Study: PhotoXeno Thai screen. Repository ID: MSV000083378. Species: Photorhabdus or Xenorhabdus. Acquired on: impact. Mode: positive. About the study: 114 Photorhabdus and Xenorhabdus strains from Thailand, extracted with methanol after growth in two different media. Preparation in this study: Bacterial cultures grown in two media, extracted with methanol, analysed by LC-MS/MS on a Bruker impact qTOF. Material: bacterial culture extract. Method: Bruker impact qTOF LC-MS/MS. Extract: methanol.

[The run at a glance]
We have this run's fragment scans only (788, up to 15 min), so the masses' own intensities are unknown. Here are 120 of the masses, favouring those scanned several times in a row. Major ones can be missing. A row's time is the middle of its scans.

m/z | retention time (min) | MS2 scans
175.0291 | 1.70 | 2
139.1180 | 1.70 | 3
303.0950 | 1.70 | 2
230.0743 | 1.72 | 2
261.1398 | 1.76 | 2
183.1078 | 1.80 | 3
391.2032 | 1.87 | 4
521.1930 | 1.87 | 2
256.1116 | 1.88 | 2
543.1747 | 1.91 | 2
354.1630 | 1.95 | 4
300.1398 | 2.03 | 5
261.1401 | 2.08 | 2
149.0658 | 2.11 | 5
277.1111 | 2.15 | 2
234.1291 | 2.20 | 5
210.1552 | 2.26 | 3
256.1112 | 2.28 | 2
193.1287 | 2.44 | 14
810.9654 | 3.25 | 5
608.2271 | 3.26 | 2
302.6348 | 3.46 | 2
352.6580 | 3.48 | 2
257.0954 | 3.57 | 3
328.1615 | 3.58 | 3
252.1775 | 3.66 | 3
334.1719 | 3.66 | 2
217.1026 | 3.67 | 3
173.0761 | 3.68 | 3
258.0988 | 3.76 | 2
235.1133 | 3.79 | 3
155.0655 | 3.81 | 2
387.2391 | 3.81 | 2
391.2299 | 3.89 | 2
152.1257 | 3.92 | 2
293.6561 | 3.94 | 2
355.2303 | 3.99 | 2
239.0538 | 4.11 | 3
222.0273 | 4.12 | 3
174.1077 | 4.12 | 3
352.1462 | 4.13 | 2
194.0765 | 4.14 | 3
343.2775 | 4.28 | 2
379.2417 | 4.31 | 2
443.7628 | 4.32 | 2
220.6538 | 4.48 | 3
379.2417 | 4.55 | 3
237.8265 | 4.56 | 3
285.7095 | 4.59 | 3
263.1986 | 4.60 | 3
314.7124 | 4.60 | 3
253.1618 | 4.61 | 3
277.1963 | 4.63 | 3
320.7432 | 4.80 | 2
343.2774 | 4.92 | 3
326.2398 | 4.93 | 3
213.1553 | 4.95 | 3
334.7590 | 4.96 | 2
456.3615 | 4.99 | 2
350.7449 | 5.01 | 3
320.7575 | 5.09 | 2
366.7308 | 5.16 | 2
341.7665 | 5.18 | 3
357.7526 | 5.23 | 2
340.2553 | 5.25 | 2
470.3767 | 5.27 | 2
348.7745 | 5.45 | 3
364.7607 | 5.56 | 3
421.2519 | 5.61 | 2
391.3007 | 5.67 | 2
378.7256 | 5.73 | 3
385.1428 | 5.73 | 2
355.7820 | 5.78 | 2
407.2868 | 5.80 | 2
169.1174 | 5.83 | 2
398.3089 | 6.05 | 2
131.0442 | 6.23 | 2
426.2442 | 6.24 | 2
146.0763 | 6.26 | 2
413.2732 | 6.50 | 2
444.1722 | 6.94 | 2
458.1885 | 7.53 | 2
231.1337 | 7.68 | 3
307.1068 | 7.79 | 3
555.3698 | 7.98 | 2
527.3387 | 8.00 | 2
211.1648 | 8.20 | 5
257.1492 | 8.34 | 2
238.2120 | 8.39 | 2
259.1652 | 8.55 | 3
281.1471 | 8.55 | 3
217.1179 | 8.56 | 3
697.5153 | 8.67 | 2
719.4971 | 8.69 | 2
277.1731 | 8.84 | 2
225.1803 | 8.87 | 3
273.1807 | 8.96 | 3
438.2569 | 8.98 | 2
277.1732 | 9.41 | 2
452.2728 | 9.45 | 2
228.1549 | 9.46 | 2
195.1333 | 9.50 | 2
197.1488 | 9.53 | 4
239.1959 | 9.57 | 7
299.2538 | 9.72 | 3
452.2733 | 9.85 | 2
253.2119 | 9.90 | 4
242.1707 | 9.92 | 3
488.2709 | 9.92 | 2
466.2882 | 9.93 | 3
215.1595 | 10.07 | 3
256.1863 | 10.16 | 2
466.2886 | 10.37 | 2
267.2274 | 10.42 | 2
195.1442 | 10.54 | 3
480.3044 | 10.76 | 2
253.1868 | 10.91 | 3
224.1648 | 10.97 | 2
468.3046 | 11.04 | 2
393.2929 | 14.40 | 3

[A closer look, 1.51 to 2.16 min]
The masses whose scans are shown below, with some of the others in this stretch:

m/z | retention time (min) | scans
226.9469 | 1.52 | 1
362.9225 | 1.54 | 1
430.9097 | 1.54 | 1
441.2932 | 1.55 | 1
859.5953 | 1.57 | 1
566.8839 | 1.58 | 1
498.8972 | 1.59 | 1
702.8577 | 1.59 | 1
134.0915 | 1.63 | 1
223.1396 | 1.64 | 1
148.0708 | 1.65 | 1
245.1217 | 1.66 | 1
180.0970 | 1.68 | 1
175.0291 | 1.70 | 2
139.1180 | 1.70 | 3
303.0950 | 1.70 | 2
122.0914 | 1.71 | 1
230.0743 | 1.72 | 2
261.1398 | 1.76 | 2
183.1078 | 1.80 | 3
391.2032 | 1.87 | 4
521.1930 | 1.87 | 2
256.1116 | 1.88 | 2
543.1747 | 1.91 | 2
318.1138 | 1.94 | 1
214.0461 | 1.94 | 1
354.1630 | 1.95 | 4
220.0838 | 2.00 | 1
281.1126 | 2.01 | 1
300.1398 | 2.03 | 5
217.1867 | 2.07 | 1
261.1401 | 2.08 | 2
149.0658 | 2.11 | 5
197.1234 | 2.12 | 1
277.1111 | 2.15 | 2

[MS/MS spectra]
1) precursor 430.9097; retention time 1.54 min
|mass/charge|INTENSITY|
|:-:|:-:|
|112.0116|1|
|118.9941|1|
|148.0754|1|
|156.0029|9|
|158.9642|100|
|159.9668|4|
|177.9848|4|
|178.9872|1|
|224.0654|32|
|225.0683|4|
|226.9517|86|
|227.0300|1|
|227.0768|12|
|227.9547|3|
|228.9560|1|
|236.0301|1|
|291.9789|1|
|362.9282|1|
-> Reads as salt cluster ion.

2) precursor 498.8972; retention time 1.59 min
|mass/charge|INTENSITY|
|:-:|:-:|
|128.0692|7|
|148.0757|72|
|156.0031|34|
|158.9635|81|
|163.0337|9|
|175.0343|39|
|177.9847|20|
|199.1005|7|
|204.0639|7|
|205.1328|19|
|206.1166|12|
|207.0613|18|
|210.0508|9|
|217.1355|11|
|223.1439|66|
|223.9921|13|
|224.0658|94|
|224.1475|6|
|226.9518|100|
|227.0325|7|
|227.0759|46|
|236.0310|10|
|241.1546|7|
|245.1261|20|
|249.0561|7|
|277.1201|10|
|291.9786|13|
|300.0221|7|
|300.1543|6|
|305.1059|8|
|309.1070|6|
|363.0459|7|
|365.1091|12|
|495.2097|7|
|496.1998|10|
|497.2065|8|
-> Reads as salt cluster ion. A better scan would help confirm this.

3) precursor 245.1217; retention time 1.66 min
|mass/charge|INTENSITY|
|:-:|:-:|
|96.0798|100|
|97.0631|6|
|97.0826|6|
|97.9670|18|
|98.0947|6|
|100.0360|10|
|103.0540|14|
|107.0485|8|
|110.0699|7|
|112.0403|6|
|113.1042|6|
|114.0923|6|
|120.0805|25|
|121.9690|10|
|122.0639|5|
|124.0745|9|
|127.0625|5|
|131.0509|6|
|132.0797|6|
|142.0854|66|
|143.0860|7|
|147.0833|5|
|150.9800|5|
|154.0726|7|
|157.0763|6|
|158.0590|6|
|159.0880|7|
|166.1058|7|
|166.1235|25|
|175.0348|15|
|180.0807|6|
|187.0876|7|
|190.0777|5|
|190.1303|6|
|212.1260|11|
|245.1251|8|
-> Low-mass fragments fit 166.1235 C10H16NO+, 98.0947 C6H12N+.

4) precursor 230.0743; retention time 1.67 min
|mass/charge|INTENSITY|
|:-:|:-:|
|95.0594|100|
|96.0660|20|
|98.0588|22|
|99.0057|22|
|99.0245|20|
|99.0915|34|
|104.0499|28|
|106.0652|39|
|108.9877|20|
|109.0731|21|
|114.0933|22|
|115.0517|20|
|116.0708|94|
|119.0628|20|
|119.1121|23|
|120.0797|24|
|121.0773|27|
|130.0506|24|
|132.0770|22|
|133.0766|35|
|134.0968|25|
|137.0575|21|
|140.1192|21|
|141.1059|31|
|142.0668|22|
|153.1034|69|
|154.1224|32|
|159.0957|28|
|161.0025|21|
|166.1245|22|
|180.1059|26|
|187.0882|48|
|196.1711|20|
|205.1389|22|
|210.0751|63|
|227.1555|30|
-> Low-mass fragments fit 99.0915 C5H11N2+.

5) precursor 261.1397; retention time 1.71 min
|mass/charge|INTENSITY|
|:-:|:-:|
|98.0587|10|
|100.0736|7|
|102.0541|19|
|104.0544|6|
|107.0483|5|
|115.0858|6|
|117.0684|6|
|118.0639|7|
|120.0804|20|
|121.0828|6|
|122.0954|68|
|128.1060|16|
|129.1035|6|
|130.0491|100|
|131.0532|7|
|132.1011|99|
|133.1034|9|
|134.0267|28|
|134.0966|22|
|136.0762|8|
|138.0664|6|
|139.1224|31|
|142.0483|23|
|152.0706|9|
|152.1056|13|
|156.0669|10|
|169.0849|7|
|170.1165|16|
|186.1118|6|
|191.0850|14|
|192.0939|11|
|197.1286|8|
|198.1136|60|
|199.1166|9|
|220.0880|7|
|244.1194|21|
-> Best ion formula, uncertain: C11H21N2O5+. A better scan would help confirm this.
Ranked candidates for C11H20N2O5 [M+H]+:
  gamma-Glu-Ile, CCC(C)C(NC(=O)CCC(N)C(=O)O)C(=O)O: 0.15
  2-[[(4S)-4-amino-4-carboxybutanoyl]amino]hexanoic acid, CCCCC(NC(=O)CCC(N)C(=O)O)C(=O)O: 0.10
  gamma-Glutamylleucine, CC(C)CC(NC(=O)CCC(N)C(=O)O)C(=O)O: 0.04
  not listed: 0.71
Annotated peaks:
  98.0587 C5H8NO+
  100.0736 C5H10NO+
  102.0541 C4H8NO2+
  107.0483 C7H7O+
  115.0858 C5H11N2O+
  117.0684 C9H9+
  118.0639 C8H8N+
  120.0804 C8H10N+
  122.0954 C8H12N+
  128.1060 C7H14NO+
  130.0491 C5H8NO3+
  132.1011 C6H14NO2+
  134.0966 C9H12N+
  136.0762 C8H10NO+
  139.1224 C8H15N2+
  142.0483 C6H8NO3+
  152.0706 C8H10NO2+
  152.1056 C9H14NO+
  169.0849 C9H13O3+
  170.1165 C9H16NO2+
  186.1118 C9H16NO3+
  197.1286 C10H17N2O2+
  198.1136 C10H16NO3+
  244.1194 C11H18NO5+

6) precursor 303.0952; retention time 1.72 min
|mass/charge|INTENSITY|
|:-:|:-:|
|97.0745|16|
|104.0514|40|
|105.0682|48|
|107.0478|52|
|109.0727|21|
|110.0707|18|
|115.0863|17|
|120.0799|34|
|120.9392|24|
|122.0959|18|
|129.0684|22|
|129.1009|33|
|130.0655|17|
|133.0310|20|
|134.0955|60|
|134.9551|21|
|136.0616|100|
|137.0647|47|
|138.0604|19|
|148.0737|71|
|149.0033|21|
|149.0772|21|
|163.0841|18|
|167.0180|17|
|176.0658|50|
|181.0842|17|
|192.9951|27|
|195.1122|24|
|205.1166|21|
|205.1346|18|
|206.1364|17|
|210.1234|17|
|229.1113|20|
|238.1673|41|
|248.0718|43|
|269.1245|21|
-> Neutral losses: H3PO4 to 205.1166. Low-mass fragments fit 115.0863 C5H11N2O+.

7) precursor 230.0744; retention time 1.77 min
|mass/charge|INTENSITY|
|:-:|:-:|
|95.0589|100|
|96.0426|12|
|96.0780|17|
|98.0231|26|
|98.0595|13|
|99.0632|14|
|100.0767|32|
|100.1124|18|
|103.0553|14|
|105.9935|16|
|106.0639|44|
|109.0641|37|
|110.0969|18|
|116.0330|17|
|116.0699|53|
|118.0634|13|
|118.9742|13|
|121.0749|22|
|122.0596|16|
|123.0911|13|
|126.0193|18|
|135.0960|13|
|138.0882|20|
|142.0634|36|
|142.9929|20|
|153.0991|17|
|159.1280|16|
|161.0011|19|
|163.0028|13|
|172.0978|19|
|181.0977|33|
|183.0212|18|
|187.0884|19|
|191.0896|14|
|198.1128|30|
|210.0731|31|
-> Low-mass fragments fit 116.0699 C5H10NO2+, 116.0330 C4H6NO3+.

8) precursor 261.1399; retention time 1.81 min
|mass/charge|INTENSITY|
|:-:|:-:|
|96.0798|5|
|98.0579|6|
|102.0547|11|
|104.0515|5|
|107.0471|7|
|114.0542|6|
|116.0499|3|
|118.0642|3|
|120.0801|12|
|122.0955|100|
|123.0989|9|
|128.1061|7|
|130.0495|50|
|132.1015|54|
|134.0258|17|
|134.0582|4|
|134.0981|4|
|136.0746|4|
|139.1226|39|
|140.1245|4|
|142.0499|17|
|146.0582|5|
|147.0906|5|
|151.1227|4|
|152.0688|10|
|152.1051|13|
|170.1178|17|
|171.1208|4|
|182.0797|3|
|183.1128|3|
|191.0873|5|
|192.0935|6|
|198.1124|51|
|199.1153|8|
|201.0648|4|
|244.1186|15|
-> Ranked ion formulas (unconfirmed): C11H21N2O5+ 0.11. Low-mass fragments fit 139.1226 C8H15N2+, 102.0547 C4H8NO2+.

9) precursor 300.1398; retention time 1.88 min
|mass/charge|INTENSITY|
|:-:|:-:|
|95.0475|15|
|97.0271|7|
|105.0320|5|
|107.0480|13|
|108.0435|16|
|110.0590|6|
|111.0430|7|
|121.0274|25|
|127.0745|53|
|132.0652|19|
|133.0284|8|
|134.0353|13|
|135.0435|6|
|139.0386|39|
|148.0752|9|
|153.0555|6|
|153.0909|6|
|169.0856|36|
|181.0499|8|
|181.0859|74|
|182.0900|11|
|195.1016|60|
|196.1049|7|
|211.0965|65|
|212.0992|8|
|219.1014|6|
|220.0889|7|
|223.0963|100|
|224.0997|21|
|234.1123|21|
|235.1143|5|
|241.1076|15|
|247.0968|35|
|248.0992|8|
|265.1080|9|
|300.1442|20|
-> Ranked ion formulas (unconfirmed): C14H22NO6+ 0.30.

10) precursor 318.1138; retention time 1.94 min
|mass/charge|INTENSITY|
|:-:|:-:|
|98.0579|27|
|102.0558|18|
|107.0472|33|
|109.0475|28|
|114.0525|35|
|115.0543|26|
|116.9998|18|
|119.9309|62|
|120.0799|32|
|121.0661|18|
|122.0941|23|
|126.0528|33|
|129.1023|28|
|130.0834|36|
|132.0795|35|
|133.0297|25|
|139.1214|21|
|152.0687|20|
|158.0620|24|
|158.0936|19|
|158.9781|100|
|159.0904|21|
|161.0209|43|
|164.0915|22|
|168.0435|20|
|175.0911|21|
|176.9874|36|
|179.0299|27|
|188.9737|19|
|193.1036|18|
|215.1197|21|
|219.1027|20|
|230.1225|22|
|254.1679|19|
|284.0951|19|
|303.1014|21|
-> Low-mass fragments fit 102.0558 C4H8NO2+.

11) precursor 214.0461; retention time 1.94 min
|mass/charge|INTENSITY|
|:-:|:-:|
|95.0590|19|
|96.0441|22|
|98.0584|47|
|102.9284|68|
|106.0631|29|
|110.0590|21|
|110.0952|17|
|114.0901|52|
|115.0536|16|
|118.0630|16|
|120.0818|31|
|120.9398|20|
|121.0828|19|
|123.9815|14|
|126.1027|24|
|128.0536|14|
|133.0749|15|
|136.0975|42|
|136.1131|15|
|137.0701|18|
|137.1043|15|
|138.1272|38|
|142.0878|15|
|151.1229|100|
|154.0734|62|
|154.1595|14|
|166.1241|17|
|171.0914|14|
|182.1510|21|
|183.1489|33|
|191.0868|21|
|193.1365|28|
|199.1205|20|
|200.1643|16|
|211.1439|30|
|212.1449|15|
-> Composition C10H9NNaO3+; not identified further. Another ion of the same compound would help confirm this. Some main peaks are unassigned, so the spectrum may be mixed.

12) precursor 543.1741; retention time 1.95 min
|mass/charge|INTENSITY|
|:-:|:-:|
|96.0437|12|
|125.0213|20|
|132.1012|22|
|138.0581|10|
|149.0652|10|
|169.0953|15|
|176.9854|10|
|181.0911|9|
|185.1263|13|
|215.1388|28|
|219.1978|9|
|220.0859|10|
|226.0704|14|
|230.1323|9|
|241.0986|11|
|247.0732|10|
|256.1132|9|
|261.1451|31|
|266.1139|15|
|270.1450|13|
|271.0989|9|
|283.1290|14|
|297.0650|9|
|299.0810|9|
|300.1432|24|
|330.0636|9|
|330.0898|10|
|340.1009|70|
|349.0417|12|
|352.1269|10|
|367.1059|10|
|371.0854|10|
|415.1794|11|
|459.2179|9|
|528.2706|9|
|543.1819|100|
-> Best ion formula, uncertain: C21H32N2NaO13+. Another ion of the same compound would help confirm this.
Annotated peaks:
  96.0437 C5H6NO+
  132.1012 C6H14NO2+
  226.0704 C10H12NO5+
  230.1323 C9H21NNaO4+
  271.0989 C9H19O9+
  299.0810 C10H16N2NaO7+
  349.0417 C12H13O12+
  543.1819 C21H32N2NaO13+ (precursor)

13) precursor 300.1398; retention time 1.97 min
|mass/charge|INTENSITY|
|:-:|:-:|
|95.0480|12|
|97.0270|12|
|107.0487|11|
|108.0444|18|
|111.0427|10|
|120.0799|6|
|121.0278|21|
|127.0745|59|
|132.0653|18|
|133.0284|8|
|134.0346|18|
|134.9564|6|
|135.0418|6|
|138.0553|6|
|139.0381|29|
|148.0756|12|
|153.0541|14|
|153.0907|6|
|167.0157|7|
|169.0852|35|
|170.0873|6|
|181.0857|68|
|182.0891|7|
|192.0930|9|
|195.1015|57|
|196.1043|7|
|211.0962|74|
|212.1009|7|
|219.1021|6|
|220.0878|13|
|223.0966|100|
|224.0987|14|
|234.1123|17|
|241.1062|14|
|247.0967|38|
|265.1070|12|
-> Ranked ion formulas (unconfirmed): C14H22NO6+ 0.36.

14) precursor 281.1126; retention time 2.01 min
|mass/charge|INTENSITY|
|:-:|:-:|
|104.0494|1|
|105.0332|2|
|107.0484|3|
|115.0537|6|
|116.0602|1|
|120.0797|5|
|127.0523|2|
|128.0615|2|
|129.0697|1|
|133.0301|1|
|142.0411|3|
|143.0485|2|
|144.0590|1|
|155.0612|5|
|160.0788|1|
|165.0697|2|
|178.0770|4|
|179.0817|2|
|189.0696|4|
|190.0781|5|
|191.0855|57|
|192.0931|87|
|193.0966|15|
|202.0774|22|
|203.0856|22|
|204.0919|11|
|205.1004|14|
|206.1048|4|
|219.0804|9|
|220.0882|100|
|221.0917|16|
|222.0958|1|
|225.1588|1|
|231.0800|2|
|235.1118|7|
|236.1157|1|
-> Best ion formula, uncertain: C13H17N2O5+. A better scan would help confirm this. Some main peaks are unassigned, so the spectrum may be mixed.

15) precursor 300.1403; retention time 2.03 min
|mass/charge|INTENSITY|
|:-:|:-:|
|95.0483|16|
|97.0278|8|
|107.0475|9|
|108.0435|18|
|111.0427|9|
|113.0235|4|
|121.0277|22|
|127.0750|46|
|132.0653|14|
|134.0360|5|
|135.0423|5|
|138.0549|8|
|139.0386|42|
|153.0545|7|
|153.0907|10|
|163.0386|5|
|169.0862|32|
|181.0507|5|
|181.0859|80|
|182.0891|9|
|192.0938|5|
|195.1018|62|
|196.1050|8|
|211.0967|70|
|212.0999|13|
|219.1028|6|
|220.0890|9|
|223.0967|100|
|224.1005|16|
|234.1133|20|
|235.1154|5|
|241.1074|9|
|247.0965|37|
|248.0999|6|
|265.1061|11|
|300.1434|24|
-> Ranked ion formulas (unconfirmed): C14H22NO6+ 0.47.

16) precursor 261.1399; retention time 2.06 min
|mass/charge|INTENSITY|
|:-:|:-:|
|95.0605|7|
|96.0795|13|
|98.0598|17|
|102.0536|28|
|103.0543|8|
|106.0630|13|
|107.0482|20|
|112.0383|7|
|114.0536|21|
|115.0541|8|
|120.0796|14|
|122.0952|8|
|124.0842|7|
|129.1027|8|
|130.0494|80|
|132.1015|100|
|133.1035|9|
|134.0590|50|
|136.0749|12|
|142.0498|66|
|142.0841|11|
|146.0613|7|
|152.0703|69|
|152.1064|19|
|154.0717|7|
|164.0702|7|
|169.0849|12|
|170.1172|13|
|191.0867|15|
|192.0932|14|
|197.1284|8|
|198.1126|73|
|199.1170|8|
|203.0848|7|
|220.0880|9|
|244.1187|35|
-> Low-mass fragments fit 95.0605 C5H7N2+.

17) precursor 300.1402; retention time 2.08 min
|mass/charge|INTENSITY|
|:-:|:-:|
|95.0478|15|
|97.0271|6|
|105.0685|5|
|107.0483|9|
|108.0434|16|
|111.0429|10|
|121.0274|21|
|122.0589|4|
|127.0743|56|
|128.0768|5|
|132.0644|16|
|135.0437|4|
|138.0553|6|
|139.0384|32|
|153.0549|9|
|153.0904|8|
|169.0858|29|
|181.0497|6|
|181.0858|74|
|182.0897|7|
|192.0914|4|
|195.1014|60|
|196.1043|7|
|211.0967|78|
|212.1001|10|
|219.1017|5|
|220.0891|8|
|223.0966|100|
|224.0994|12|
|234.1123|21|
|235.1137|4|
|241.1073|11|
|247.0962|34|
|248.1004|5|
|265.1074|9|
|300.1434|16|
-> Ranked ion formulas (unconfirmed): C14H22NO6+ 0.37. Low-mass fragments fit 132.0644 C5H10NO3+.

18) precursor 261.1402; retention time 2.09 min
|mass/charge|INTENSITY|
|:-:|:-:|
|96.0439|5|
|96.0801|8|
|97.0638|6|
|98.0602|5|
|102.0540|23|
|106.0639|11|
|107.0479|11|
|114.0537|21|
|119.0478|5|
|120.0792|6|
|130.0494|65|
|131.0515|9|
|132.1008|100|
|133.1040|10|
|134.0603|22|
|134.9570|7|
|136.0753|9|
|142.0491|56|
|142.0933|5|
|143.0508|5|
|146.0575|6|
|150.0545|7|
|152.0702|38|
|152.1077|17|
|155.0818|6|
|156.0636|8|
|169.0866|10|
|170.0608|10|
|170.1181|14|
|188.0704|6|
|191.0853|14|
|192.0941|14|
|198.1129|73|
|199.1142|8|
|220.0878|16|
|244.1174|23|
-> Low-mass fragments fit 152.1077 C9H14NO+.

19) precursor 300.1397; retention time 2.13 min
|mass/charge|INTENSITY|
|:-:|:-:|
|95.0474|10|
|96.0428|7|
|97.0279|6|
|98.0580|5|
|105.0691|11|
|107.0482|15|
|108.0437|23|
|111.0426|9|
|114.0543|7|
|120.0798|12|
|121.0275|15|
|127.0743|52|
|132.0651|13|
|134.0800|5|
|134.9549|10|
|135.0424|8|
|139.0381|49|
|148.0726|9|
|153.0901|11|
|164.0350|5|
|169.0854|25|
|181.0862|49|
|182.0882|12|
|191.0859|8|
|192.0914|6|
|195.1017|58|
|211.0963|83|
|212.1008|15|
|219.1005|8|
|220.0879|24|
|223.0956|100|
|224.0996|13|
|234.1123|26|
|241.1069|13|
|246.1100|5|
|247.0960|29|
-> Ranked ion formulas (unconfirmed): C14H22NO6+ 0.19. Neutral losses: C6H12O6 to 120.0798. Low-mass fragments fit 134.0800 C5H12NO3+.

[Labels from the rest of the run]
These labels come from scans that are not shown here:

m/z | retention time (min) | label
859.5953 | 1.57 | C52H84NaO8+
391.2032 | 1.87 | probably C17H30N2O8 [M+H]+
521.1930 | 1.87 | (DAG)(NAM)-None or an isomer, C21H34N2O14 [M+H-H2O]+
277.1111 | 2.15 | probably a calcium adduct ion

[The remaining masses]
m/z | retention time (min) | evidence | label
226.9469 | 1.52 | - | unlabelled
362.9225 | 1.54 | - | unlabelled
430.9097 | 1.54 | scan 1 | probably a salt cluster ion
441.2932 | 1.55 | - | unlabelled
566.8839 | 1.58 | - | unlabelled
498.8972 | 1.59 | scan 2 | probably a salt cluster ion
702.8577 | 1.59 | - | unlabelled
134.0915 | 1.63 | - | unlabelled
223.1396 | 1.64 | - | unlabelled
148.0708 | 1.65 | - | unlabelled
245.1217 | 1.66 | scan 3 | unlabelled
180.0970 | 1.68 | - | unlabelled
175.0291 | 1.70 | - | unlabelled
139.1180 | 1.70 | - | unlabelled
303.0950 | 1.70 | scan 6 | unlabelled
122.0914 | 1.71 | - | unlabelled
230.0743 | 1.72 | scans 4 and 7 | unlabelled
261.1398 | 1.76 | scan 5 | tentatively C11H21N2O5+
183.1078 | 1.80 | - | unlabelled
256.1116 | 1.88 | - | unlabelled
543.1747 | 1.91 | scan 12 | tentatively C21H32N2NaO13+
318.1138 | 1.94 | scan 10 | unlabelled
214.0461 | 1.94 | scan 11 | probably C10H9NNaO3+ (the spectrum may be mixed)
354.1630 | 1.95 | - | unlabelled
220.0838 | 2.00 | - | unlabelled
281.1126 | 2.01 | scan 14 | tentatively C13H17N2O5+ (the spectrum may be mixed)
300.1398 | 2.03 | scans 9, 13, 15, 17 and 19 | unlabelled
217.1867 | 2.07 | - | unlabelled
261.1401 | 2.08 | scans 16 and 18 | unlabelled
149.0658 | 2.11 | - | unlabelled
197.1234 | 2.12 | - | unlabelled